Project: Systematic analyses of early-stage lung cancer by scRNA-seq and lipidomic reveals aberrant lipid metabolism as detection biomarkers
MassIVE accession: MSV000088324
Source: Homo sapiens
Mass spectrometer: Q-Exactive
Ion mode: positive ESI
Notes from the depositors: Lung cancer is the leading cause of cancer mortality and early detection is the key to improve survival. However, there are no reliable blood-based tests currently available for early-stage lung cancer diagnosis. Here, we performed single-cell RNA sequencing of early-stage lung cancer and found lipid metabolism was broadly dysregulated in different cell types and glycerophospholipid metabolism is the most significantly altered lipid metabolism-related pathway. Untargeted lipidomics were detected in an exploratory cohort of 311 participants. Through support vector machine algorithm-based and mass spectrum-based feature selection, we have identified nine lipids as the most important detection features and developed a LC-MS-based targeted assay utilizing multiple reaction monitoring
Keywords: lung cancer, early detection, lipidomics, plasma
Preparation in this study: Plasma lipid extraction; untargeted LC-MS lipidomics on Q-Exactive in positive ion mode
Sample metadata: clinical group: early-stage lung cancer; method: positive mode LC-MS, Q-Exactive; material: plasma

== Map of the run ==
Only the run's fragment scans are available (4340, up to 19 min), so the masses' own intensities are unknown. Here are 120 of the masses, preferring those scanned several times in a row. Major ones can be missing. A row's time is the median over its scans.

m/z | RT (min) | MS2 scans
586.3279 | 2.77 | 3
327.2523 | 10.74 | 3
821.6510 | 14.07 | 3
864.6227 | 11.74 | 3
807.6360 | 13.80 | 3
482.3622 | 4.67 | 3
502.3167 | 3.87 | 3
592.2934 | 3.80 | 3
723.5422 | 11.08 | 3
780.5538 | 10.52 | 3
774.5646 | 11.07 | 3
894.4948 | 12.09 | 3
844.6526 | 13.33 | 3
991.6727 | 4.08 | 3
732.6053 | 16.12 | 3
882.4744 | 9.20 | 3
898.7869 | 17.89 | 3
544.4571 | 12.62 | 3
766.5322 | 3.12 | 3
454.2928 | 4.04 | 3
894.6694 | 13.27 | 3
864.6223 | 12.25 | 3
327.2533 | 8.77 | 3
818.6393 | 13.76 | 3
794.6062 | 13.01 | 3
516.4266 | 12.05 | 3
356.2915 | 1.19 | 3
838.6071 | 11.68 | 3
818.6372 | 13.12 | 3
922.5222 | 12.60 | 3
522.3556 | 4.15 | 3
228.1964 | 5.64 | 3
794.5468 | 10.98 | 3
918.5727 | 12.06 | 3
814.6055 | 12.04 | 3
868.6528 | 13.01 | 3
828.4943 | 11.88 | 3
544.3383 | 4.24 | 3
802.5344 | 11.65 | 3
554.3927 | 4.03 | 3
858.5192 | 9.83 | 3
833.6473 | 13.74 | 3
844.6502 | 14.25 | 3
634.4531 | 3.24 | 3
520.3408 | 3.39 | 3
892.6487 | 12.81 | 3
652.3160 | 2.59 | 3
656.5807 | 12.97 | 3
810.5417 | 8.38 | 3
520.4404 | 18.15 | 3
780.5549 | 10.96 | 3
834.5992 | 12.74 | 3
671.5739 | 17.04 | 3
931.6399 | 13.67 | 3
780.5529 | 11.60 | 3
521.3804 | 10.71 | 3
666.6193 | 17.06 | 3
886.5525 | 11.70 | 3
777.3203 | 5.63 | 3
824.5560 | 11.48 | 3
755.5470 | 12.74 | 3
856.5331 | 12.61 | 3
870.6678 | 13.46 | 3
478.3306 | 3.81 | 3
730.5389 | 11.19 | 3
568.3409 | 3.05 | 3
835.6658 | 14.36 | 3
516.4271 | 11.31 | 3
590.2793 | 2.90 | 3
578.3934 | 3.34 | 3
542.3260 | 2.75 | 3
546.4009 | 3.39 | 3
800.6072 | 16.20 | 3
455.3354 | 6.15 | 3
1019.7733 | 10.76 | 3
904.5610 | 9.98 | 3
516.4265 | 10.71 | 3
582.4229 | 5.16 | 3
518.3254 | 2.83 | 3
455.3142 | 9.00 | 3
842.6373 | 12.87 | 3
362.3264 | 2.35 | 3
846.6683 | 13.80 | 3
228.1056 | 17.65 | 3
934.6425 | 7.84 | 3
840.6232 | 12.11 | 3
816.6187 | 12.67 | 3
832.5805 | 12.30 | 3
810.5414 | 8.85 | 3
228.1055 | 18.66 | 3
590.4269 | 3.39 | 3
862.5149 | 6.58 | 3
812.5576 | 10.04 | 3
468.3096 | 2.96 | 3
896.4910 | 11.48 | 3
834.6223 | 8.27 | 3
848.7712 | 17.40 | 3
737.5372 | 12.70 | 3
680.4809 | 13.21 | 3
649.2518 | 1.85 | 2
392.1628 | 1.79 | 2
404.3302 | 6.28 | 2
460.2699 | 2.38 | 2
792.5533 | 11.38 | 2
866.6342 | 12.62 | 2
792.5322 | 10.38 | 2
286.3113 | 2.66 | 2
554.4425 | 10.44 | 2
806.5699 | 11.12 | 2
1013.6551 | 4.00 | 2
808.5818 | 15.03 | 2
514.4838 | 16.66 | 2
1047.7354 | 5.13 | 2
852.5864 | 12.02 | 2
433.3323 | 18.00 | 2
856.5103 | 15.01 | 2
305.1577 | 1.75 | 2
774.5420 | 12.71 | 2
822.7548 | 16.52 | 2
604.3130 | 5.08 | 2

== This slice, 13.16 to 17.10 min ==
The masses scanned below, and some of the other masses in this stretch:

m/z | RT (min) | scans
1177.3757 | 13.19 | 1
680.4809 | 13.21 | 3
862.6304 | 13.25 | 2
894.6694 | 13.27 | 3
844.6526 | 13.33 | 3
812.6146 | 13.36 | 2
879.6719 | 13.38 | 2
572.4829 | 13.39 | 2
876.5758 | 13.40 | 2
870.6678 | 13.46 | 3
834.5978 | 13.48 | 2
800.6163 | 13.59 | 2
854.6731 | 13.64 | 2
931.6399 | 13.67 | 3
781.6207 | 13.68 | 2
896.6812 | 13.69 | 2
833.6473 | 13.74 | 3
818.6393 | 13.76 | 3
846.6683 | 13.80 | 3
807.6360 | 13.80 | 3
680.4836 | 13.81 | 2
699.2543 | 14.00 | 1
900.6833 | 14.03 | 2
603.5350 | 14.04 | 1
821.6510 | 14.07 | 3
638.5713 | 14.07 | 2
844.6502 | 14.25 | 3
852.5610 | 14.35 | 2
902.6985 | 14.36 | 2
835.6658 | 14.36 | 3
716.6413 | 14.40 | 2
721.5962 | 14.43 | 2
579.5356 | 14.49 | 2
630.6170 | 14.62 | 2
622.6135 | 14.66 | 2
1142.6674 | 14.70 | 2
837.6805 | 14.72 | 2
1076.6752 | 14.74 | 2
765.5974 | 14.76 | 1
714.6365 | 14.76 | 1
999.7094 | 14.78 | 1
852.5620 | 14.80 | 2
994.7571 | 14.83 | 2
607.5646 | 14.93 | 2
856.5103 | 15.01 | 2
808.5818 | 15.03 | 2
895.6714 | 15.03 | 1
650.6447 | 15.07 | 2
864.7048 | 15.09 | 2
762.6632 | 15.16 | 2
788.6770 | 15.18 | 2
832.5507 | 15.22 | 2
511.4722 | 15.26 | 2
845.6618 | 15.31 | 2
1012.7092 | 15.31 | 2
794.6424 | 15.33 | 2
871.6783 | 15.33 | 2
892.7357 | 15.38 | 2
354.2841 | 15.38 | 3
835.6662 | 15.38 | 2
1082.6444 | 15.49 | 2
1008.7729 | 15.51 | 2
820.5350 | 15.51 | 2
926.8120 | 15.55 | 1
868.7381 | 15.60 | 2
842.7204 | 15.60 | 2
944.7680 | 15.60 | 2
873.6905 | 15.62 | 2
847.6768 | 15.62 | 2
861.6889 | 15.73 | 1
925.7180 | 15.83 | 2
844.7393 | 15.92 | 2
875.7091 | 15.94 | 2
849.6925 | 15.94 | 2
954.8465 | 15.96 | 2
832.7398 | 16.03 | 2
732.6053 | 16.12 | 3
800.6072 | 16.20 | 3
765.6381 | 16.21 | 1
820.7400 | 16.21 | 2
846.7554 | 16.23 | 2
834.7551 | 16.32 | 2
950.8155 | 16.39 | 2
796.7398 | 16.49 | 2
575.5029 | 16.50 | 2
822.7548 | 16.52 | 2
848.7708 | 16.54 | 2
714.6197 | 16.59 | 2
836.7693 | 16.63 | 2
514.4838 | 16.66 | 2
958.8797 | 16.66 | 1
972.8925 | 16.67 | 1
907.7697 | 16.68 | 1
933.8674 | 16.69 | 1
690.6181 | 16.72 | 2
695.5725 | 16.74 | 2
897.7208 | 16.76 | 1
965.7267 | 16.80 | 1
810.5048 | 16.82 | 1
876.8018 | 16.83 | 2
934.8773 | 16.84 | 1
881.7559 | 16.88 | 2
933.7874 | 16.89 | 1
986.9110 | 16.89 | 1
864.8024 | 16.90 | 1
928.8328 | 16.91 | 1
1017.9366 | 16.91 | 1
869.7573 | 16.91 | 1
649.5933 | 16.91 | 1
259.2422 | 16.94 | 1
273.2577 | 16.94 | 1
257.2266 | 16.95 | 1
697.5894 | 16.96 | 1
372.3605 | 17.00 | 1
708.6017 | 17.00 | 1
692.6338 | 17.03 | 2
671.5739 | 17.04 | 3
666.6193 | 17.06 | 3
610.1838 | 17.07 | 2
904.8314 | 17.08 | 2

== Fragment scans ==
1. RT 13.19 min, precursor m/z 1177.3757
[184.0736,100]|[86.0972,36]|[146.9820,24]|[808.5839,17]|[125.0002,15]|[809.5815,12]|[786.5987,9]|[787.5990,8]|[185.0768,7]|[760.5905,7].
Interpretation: Low-mass fragments fit 86.0972 C5H12N+. Formula: undetermined. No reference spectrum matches.

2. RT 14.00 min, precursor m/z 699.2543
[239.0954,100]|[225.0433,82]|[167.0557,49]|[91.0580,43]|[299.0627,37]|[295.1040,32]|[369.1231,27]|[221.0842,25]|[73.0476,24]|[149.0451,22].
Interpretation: Likely siloxane background ion. Estimated probability 0.95.

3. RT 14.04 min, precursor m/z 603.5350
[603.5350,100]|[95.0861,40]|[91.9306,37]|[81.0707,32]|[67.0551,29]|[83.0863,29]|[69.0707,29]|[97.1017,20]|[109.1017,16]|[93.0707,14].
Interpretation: Best ion formula, uncertain: C39H71O4+.
Fragment ions: m/z 67.0551 C5H7+; m/z 69.0707 C5H9+; m/z 81.0707 C6H9+; m/z 83.0863 C6H11+; m/z 93.0707 C7H9+; m/z 95.0861 C7H11+; m/z 97.1017 C7H13+; m/z 109.1017 C8H13+; m/z 603.5350 C39H71O4+ precursor

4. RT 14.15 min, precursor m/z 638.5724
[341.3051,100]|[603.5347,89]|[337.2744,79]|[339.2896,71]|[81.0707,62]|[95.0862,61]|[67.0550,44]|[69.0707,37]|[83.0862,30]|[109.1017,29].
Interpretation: Level 3: DG 36:2 | C39H72O5 | [M+NH4]+. Only the total of carbons and double bonds is known.
Fragment ions: m/z 67.0550 C5H7+; m/z 69.0707 C5H9+; m/z 81.0707 C6H9+; m/z 83.0862 C6H11+; m/z 95.0862 C7H11+; m/z 109.1017 C8H13+; m/z 337.2744 C21H37O3+; m/z 339.2896 C21H39O3+; m/z 341.3051 C21H41O3+; m/z 603.5347 C39H71O4+

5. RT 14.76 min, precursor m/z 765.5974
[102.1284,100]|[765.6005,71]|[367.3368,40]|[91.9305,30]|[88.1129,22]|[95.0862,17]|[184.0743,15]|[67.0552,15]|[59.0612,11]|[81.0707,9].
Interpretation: Best ion formula, uncertain: C47H82NaO6+. Some main peaks are unassigned, so the spectrum may be mixed.

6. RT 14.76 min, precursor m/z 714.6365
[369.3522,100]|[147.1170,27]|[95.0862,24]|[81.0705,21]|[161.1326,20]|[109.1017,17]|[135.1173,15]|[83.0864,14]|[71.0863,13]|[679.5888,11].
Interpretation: Best ion formula, uncertain: C46H84NO4+. Estimated probability 0.76.
Fragment ions: m/z 71.0863 C5H11+; m/z 81.0705 C6H9+; m/z 83.0864 C6H11+; m/z 95.0862 C7H11+; m/z 109.1017 C8H13+; m/z 135.1173 C10H15+; m/z 147.1170 C11H15+; m/z 161.1326 C12H17+; m/z 369.3522 C27H45+

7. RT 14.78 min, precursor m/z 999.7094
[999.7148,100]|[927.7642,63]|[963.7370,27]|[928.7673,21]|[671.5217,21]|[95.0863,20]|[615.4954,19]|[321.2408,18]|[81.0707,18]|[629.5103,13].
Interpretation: Mass differences fit HCl to 963.7370. Low-mass fragments fit 95.0863 C7H11+, 81.0707 C6H9+. Formula: undetermined. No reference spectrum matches.

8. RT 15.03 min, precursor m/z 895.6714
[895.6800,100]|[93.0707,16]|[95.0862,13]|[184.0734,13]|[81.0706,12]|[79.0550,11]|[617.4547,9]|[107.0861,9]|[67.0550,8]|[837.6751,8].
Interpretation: Low-mass fragments fit 107.0861 C8H11+, 95.0862 C7H11+, 93.0707 C7H9+, 81.0706 C6H9+, 79.0550 C6H7+, 67.0550 C5H7+. Formula: undetermined. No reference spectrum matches.

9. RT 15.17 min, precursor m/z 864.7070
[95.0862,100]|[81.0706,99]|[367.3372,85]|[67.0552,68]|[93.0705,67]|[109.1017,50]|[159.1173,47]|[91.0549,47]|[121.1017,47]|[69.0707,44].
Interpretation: [M+NH4]+ of TG 52:8, C55H90O6 (rule-based lipid annotation). Only the total of carbons and double bonds is known.
Fragment ions: m/z 67.0552 C5H7+; m/z 69.0707 C5H9+; m/z 81.0706 C6H9+; m/z 91.0549 C7H7+; m/z 93.0705 C7H9+; m/z 95.0862 C7H11+; m/z 109.1017 C8H13+; m/z 121.1017 C9H13+; m/z 159.1173 C12H15+; m/z 367.3372 C27H43+

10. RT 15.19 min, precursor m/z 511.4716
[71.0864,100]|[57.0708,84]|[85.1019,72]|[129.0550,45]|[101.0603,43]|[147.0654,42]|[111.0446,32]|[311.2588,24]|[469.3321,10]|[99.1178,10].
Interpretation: Composition C32H63O4+; not identified further. Estimated probability 0.99.
Fragment ions: m/z 57.0708 C4H9+; m/z 71.0864 C5H11+; m/z 85.1019 C6H13+; m/z 99.1178 C7H15+; m/z 101.0603 C5H9O2+; m/z 111.0446 C6H7O2+; m/z 129.0550 C6H9O3+; m/z 147.0654 C6H11O4+; m/z 311.2588 C19H35O3+

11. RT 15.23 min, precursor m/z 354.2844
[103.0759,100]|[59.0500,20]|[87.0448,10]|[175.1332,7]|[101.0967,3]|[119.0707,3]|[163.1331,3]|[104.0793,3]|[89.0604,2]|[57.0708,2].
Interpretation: Likely formula C17H36O6 ([M+NH4]+, ion C17H40NO6+). Estimated probability 0.95.
Fragment ions: m/z 59.0500 C3H7O+; m/z 87.0448 C4H7O2+; m/z 103.0759 C5H11O2+; m/z 175.1332 C9H19O3+
Structure candidates for C17H36O6 [M+NH4]+, most likely first: CCCCOCCOCCOCOCCOCCOCCCC, p=42%; other, p=58%

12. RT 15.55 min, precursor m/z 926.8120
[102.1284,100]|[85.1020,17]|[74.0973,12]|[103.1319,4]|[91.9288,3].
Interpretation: Best ion formula, uncertain: C59H108NO6+. Estimated probability 0.87.
Fragment ions: m/z 85.1020 C6H13+

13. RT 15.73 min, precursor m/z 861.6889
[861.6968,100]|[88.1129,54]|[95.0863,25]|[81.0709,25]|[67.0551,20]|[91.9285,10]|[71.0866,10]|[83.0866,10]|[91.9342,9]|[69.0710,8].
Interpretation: Best ion formula, uncertain: C54H94NaO6+. Estimated probability 0.88. Likely class: Glycerolipids. Another ion of the same compound would help confirm this.
Fragment ions: m/z 67.0551 C5H7+; m/z 69.0710 C5H9+; m/z 71.0866 C5H11+; m/z 81.0709 C6H9+; m/z 83.0866 C6H11+; m/z 95.0863 C7H11+; m/z 861.6968 C54H94NaO6+ precursor

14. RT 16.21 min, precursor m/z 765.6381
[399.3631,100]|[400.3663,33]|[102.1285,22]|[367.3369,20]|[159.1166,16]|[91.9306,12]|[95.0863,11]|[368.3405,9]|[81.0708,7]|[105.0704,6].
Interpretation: Low-mass fragments fit 105.0704 C8H9+, 102.1285 C6H16N+, 95.0863 C7H11+, 81.0708 C6H9+. Formula: undetermined. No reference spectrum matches.

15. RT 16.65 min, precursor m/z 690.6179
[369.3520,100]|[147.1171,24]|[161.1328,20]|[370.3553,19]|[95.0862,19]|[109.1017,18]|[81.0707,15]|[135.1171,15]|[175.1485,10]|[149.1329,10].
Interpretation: Level 3: CE 20:4 | C47H76O2 | [M+NH4]+. Double-bond position and branching are not determined.
Fragment ions: m/z 81.0707 C6H9+; m/z 95.0862 C7H11+; m/z 109.1017 C8H13+; m/z 135.1171 C10H15+; m/z 147.1171 C11H15+; m/z 149.1329 C11H17+; m/z 161.1328 C12H17+; m/z 175.1485 C13H19+; m/z 369.3520 C27H45+

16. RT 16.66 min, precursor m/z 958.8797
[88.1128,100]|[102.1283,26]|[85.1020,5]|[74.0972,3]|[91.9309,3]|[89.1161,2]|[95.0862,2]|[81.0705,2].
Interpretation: Best ion formula, uncertain: C61H116NO6+. A better scan would help confirm this. Estimated probability 0.81.
Fragment ions: m/z 85.1020 C6H13+

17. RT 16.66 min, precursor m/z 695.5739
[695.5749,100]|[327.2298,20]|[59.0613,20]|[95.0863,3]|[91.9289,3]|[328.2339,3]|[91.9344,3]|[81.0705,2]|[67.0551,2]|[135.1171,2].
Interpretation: Elutes with scan 15, and the two masses fit one molecule, C47H76O2, as [M+NH4]+ there and [M+Na]+ here. Tentatively the lipid CE 20:4 (C47H76O2, [M+Na]+). Estimated probability 0.61.
Fragment ions: m/z 67.0551 C5H7+; m/z 81.0705 C6H9+; m/z 95.0863 C7H11+; m/z 135.1171 C10H15+; m/z 327.2298 C20H32NaO2+; m/z 695.5749 C47H76NaO2+ precursor

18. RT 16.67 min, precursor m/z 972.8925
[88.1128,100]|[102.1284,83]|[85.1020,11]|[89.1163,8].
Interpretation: Best ion formula, uncertain: C62H118NO6+. A better scan would help confirm this. Estimated probability 0.71.
Fragment ions: m/z 85.1020 C6H13+

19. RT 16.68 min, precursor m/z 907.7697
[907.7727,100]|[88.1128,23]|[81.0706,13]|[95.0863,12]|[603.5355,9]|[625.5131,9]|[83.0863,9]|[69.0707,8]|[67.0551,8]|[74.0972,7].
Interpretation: Composition C57H104NaO6+; not identified further. Estimated probability 0.92.
Fragment ions: m/z 67.0551 C5H7+; m/z 69.0707 C5H9+; m/z 81.0706 C6H9+; m/z 83.0863 C6H11+; m/z 95.0863 C7H11+; m/z 907.7727 C57H104NaO6+ precursor

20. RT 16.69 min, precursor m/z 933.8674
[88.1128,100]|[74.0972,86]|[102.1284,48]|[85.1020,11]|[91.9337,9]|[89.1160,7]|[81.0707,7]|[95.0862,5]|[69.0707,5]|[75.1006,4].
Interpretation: Composition C59H114NO6+; not identified further. The selected precursor is its M+1 isotope peak. Estimated probability 0.93.

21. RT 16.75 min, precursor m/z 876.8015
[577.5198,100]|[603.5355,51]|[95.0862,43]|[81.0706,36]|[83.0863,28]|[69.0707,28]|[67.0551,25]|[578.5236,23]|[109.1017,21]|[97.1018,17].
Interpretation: Lipid: TG 52:2 (C55H102O6, [M+NH4]+).
Fragment ions: m/z 67.0551 C5H7+; m/z 69.0707 C5H9+; m/z 81.0706 C6H9+; m/z 83.0863 C6H11+; m/z 95.0862 C7H11+; m/z 97.1018 C7H13+; m/z 109.1017 C8H13+; m/z 577.5198 C37H69O4+; m/z 603.5355 C39H71O4+

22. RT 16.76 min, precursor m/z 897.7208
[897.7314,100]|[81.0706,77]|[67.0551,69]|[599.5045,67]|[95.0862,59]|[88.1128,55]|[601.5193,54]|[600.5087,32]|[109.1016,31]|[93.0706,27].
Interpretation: Low-mass fragments fit 109.1016 C8H13+, 95.0862 C7H11+, 93.0706 C7H9+, 88.1128 C5H14N+, 81.0706 C6H9+, 67.0551 C5H7+. Formula: undetermined. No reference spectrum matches.

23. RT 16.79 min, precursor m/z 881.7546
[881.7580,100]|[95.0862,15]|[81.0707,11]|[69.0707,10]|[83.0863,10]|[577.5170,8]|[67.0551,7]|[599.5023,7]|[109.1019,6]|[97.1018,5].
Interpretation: Elutes with scan 21, and together they fit one molecule, C55H102O6, as [M+NH4]+ there and [M+Na]+ here. The ion is then C55H102NaO6+.
Fragment ions: m/z 67.0551 C5H7+; m/z 69.0707 C5H9+; m/z 81.0707 C6H9+; m/z 83.0863 C6H11+; m/z 95.0862 C7H11+; m/z 97.1018 C7H13+; m/z 109.1019 C8H13+; m/z 577.5170 C35H70NaO4+; m/z 881.7580 C55H102NaO6+ precursor

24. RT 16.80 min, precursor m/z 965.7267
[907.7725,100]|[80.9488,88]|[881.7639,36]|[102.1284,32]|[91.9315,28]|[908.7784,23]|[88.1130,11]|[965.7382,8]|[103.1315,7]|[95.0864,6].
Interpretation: Low-mass fragments fit 102.1284 C6H16N+, 95.0864 C7H11+, 88.1130 C5H14N+. Formula: undetermined. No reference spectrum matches.

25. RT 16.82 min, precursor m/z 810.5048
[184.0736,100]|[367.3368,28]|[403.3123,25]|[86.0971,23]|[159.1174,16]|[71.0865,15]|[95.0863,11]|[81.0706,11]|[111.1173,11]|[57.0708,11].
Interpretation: Low-mass fragments fit 159.1174 C12H15+, 111.1173 C8H15+, 95.0863 C7H11+, 86.0971 C5H12N+, 81.0706 C6H9+, 71.0865 C5H11+, 57.0708 C4H9+. Formula: undetermined. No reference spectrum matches.

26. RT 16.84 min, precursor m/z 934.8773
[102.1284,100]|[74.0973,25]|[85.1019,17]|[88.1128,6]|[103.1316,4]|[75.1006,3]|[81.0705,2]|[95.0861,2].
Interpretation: Low-mass fragments fit 102.1284 C6H16N+, 88.1128 C5H14N+, 85.1019 C6H13+, 74.0973 C4H12N+. Formula: undetermined. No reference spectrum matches.

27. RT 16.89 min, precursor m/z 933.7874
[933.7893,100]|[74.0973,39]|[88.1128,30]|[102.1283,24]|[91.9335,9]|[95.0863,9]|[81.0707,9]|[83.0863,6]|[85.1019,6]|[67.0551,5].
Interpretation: Best ion formula, uncertain: C59H106NaO6+.

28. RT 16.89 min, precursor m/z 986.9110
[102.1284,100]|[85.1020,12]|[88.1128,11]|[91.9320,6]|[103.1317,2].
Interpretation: Best ion formula, uncertain: C63H120NO6+. Estimated probability 0.83. Likely class: Glycerolipids.
Fragment ions: m/z 85.1020 C6H13+

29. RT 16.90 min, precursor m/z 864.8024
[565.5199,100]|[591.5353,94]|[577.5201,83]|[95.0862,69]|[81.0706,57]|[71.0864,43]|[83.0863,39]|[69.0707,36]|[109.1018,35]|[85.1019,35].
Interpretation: [M+NH4]+ of TG 51:1, C54H102O6 (rule-based lipid annotation). Sum composition; the individual chains are not resolved.
Fragment ions: m/z 69.0707 C5H9+; m/z 71.0864 C5H11+; m/z 81.0706 C6H9+; m/z 83.0863 C6H11+; m/z 85.1019 C6H13+; m/z 95.0862 C7H11+; m/z 109.1018 C8H13+; m/z 565.5199 C36H69O4+; m/z 577.5201 C37H69O4+; m/z 591.5353 C38H71O4+

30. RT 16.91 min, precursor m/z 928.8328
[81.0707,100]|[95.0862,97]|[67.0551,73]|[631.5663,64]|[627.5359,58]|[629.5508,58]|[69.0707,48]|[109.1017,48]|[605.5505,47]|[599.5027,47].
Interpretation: triacylglycerol; TG 56:4; C59H106O6; [M+NH4]+. Only the total of carbons and double bonds is known.
Fragment ions: m/z 67.0551 C5H7+; m/z 69.0707 C5H9+; m/z 81.0707 C6H9+; m/z 95.0862 C7H11+; m/z 109.1017 C8H13+; m/z 599.5027 C39H67O4+; m/z 605.5505 C39H73O4+; m/z 627.5359 C41H71O4+; m/z 629.5508 C41H73O4+; m/z 631.5663 C41H75O4+

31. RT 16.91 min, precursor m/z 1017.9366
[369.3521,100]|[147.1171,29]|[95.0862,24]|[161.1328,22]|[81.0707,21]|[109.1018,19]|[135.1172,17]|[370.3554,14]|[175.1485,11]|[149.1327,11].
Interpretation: Low-mass fragments fit 161.1328 C12H17+, 149.1327 C11H17+, 147.1171 C11H15+, 135.1172 C10H15+, 109.1018 C8H13+, 95.0862 C7H11+, 81.0707 C6H9+. Formula: undetermined. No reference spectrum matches.

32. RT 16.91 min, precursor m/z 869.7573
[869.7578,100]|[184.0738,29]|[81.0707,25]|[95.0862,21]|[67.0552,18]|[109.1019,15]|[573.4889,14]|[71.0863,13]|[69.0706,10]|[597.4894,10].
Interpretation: Appears at about the same time as scan 29, and the two masses fit one molecule, C54H102O6, as [M+NH4]+ there and [M+Na]+ here. Without that clue: Low-mass fragments fit 109.1019 C8H13+, 95.0862 C7H11+, 81.0707 C6H9+, 71.0863 C5H11+, 69.0706 C5H9+, 67.0552 C5H7+. Formula: undetermined. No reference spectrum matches.

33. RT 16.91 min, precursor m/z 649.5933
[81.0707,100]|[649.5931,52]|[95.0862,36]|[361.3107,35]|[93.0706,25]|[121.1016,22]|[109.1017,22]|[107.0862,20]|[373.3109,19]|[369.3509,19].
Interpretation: Tentatively the lipid CE 18:2 (C45H76O2, [M+H]+). Estimated probability 0.54.
Fragment ions: m/z 81.0707 C6H9+; m/z 93.0706 C7H9+; m/z 95.0862 C7H11+; m/z 107.0862 C8H11+; m/z 109.1017 C8H13+; m/z 121.1016 C9H13+; m/z 361.3107 C24H41O2+; m/z 369.3509 C27H45+; m/z 373.3109 C25H41O2+; m/z 649.5931 C45H77O2+ precursor

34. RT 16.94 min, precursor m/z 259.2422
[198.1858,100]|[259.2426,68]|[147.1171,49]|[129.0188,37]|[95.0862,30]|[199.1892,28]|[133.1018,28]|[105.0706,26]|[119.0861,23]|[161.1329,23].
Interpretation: Low-mass fragments fit 161.1329 C12H17+, 147.1171 C11H15+, 133.1018 C10H13+, 119.0861 C9H11+, 105.0706 C8H9+, 95.0862 C7H11+. Formula: undetermined. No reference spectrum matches.

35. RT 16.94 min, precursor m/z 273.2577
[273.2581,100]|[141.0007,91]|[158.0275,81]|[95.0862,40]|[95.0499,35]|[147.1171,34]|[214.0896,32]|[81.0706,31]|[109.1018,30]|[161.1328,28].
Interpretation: Best ion formula, uncertain: C20H33+. Estimated probability 0.74.
Fragment ions: m/z 81.0706 C6H9+; m/z 95.0862 C7H11+; m/z 109.1018 C8H13+; m/z 147.1171 C11H15+; m/z 161.1328 C12H17+; m/z 273.2581 C20H33+ precursor

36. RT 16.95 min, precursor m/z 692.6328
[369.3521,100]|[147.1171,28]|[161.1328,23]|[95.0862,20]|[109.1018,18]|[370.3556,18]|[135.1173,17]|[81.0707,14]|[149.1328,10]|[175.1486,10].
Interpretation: [M+NH4]+ of CE 20:3, C47H78O2 (rule-based lipid annotation).
Fragment ions: m/z 81.0707 C6H9+; m/z 95.0862 C7H11+; m/z 109.1018 C8H13+; m/z 135.1173 C10H15+; m/z 147.1171 C11H15+; m/z 149.1328 C11H17+; m/z 161.1328 C12H17+; m/z 175.1486 C13H19+; m/z 369.3521 C27H45+

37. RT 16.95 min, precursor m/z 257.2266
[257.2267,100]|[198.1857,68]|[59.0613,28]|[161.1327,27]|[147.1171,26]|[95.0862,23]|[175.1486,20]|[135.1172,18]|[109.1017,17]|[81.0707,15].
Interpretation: Composition C19H29+; not identified further. Estimated probability 0.97.
Fragment ions: m/z 81.0707 C6H9+; m/z 95.0862 C7H11+; m/z 109.1017 C8H13+; m/z 135.1172 C10H15+; m/z 147.1171 C11H15+; m/z 161.1327 C12H17+; m/z 175.1486 C13H19+; m/z 257.2267 C19H29+ precursor
Structure candidates, most likely first: CC12C=CCC1C1CC=C3CCCCC3(C)C1CC2 as [M+H]+, p=21%; Androstenol, CC12C=CCC1C1CCC3CC(O)CCC3(C)C1CC2 as [M+H-H2O]+, p=7%; Androstane-3,17-diol, CC12CCC3C(CCC4CC(O)CCC43C)C1CCC2O as [M+H-2H2O]+, p=6%; CC12CCCC=C1CCC1C2CCC2(C)C(O)CCC12 as [M+H-H2O]+, p=4%; other, p=62%

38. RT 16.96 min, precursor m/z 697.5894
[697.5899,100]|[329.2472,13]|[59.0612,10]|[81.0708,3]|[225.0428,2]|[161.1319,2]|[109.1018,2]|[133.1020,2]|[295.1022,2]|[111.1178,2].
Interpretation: Appears at about the same time as scan 36, and the two masses fit one molecule, C47H78O2, as [M+NH4]+ there and [M+Na]+ here. The ion is then C47H78NaO2+.
Fragment ions: m/z 81.0708 C6H9+; m/z 109.1018 C8H13+; m/z 111.1178 C8H15+; m/z 133.1020 C10H13+; m/z 697.5899 C47H78NaO2+ precursor

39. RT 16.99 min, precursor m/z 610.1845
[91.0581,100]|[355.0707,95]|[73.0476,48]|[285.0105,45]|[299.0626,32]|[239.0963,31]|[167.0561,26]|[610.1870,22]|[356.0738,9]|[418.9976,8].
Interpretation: Likely siloxane background ion. Estimated probability 0.95.

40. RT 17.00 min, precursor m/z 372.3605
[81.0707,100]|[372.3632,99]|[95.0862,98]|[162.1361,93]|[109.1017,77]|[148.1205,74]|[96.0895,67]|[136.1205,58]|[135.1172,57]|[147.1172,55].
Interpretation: Low-mass fragments fit 147.1172 C11H15+, 135.1172 C10H15+, 109.1017 C8H13+, 95.0862 C7H11+, 81.0707 C6H9+. Formula: undetermined. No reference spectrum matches.

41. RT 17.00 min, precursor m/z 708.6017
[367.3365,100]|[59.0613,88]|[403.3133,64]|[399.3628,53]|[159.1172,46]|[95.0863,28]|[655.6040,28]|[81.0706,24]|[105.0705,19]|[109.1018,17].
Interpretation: Best ion formula, uncertain: C44H83ClNO3+. Estimated probability 0.86.
Fragment ions: m/z 81.0706 C6H9+; m/z 95.0863 C7H11+; m/z 105.0705 C8H9+; m/z 109.1018 C8H13+; m/z 159.1172 C12H15+; m/z 367.3365 C27H43+

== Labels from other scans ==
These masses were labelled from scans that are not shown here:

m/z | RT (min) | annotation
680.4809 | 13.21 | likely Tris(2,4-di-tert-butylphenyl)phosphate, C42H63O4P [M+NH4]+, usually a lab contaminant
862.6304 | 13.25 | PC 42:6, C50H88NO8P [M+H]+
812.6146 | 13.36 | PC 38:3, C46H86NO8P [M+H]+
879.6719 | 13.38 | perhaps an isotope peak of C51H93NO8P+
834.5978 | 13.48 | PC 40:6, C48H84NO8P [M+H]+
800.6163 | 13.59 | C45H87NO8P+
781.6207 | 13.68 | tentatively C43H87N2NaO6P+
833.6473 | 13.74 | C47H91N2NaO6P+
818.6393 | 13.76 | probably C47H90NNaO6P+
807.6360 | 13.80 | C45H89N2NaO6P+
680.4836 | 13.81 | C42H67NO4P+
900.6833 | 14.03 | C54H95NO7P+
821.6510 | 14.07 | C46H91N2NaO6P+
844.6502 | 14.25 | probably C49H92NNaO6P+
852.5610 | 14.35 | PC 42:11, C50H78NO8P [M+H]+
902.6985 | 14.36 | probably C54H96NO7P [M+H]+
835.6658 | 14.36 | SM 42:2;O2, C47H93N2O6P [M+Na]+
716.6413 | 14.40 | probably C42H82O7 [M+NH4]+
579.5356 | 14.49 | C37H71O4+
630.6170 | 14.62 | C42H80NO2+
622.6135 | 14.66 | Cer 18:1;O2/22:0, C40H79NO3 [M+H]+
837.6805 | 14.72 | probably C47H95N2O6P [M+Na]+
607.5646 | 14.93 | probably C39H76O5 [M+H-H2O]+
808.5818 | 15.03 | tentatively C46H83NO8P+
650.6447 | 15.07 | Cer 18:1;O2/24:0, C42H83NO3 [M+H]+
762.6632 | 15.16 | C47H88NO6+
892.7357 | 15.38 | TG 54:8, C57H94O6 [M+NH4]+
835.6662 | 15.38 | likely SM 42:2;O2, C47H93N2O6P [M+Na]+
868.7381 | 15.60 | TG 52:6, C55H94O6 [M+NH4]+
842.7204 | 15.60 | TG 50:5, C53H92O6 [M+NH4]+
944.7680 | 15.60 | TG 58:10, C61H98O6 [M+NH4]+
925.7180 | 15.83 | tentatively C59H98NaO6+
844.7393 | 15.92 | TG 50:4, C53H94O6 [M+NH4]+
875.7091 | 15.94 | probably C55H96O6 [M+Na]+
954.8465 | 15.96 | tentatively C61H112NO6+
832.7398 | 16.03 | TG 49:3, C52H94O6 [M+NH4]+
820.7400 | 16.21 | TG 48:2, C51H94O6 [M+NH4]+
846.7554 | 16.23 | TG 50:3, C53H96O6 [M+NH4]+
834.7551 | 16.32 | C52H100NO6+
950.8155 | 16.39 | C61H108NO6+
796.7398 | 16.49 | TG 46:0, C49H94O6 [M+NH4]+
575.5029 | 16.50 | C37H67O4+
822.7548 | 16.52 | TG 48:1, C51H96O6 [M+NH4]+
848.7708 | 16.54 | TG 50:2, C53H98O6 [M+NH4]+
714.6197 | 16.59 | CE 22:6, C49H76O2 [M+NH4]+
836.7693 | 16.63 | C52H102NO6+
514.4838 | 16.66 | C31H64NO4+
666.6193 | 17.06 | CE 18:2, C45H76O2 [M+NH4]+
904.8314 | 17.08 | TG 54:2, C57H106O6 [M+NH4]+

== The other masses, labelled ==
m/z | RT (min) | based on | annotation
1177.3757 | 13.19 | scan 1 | unlabelled
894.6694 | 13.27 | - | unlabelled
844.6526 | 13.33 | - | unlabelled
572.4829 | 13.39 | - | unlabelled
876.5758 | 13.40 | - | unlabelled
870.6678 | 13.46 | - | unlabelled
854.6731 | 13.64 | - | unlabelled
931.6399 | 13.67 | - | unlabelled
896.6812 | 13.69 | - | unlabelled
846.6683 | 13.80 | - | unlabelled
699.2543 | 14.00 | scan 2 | probably a siloxane background ion
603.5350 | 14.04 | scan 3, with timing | probably [M+H-H2O]+ of the molecule that gives 638.5713 (DG 36:2)
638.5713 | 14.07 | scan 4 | DG 36:2, C39H72O5 [M+NH4]+
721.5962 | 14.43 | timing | probably [M+Na]+ of the molecule that gives 716.6413 (C42H82O7)
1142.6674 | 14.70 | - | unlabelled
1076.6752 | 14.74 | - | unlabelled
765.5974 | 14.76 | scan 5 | tentatively C47H82NaO6+ (the spectrum may be mixed)
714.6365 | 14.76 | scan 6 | tentatively C46H84NO4+
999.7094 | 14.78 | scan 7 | unlabelled
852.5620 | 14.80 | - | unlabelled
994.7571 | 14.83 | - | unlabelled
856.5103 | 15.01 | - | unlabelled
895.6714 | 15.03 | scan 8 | unlabelled
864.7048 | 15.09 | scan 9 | TG 52:8, C55H90O6 [M+NH4]+
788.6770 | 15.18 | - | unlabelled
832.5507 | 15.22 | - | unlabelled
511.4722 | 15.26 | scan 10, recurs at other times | C32H63O4+ (perhaps background, or a peak's tail)
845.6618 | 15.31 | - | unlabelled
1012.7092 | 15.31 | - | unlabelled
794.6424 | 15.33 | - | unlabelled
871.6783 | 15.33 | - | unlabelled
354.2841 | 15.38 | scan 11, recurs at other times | probably C17H36O6 [M+NH4]+ (perhaps background, or a peak's tail)
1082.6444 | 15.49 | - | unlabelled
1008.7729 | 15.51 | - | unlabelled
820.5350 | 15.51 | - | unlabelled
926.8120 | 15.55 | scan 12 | tentatively C59H108NO6+
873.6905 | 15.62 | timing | probably [M+Na]+ of the molecule that gives 868.7381 (TG 52:6)
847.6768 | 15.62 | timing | probably [M+Na]+ of the molecule that gives 842.7204 (TG 50:5)
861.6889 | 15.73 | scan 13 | tentatively C54H94NaO6+
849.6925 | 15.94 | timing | probably [M+Na]+ of the molecule that gives 844.7393 (TG 50:4)
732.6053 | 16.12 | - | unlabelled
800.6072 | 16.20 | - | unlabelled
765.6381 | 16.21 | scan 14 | unlabelled
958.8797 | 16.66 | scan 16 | tentatively C61H116NO6+
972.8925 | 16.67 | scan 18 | tentatively C62H118NO6+
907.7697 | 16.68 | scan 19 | C57H104NaO6+
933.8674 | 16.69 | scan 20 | perhaps an isotope peak of C59H114NO6+
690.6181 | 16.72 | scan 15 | CE 20:4, C47H76O2 [M+NH4]+
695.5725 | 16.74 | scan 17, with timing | probably [M+Na]+ of the molecule that gives 690.6181 (CE 20:4)
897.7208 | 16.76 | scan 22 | unlabelled
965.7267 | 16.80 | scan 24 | unlabelled
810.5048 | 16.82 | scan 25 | unlabelled
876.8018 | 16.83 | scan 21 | TG 52:2, C55H102O6 [M+NH4]+
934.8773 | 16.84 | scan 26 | unlabelled
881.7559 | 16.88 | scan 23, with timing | probably [M+Na]+ of the molecule that gives 876.8018 (TG 52:2)
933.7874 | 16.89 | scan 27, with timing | probably [M+Na]+ of the molecule that gives 928.8328 (TG 56:4)
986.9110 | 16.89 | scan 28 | tentatively C63H120NO6+
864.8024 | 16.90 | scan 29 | TG 51:1, C54H102O6 [M+NH4]+
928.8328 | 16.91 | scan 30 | TG 56:4, C59H106O6 [M+NH4]+
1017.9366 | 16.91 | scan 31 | unlabelled
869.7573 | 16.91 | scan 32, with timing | probably [M+Na]+ of the molecule that gives 864.8024 (TG 51:1)
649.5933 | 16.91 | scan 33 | tentatively CE 18:2, C45H76O2 [M+H]+
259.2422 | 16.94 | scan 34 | unlabelled
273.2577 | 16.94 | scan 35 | tentatively C20H33+
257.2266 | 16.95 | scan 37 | C19H29+
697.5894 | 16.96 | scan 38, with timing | probably [M+Na]+ of the molecule that gives 692.6338 (CE 20:3)
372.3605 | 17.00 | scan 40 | unlabelled
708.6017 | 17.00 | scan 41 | tentatively C44H83ClNO3+
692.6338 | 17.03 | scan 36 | CE 20:3, C47H78O2 [M+NH4]+
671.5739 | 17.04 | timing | probably [M+Na]+ of the molecule that gives 666.6193 (CE 18:2)
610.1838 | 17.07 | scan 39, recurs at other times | probably a siloxane background ion (perhaps background, or a peak's tail)

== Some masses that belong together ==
- At 14.07 min, 2 masses probably come from one molecule, DG 36:2 (C39H72O5): 638.5713 [M+NH4]+ and 603.5350 [M+H-H2O]+.
- At 14.40 min, 2 masses probably come from one molecule, C42H82O7: 716.6413 [M+NH4]+ and 721.5962 [M+Na]+.
- At 15.60 min, 2 masses probably come from one molecule, TG 52:6 (C55H94O6): 868.7381 [M+NH4]+ and 873.6905 [M+Na]+.
- At 15.60 min, 2 masses probably come from one molecule, TG 50:5 (C53H92O6): 842.7204 [M+NH4]+ and 847.6768 [M+Na]+.
- At 15.92 min, 2 masses probably come from one molecule, TG 50:4 (C53H94O6): 844.7393 [M+NH4]+ and 849.6925 [M+Na]+.
- At 16.72 min, 2 masses probably come from one molecule, CE 20:4 (C47H76O2): 690.6181 [M+NH4]+ and 695.5725 [M+Na]+.
- At 16.83 min, 2 masses probably come from one molecule, TG 52:2 (C55H102O6): 876.8018 [M+NH4]+ and 881.7559 [M+Na]+.
- At 16.90 min, 2 masses probably come from one molecule, TG 51:1 (C54H102O6): 864.8024 [M+NH4]+ and 869.7573 [M+Na]+.
- At 16.91 min, 2 masses probably come from one molecule, TG 56:4 (C59H106O6): 928.8328 [M+NH4]+ and 933.7874 [M+Na]+.
- At 17.03 min, 2 masses probably come from one molecule, CE 20:3 (C47H78O2): 692.6338 [M+NH4]+ and 697.5894 [M+Na]+.
- At 17.06 min, 2 masses probably come from one molecule, CE 18:2 (C45H76O2): 666.6193 [M+NH4]+ and 671.5739 [M+Na]+.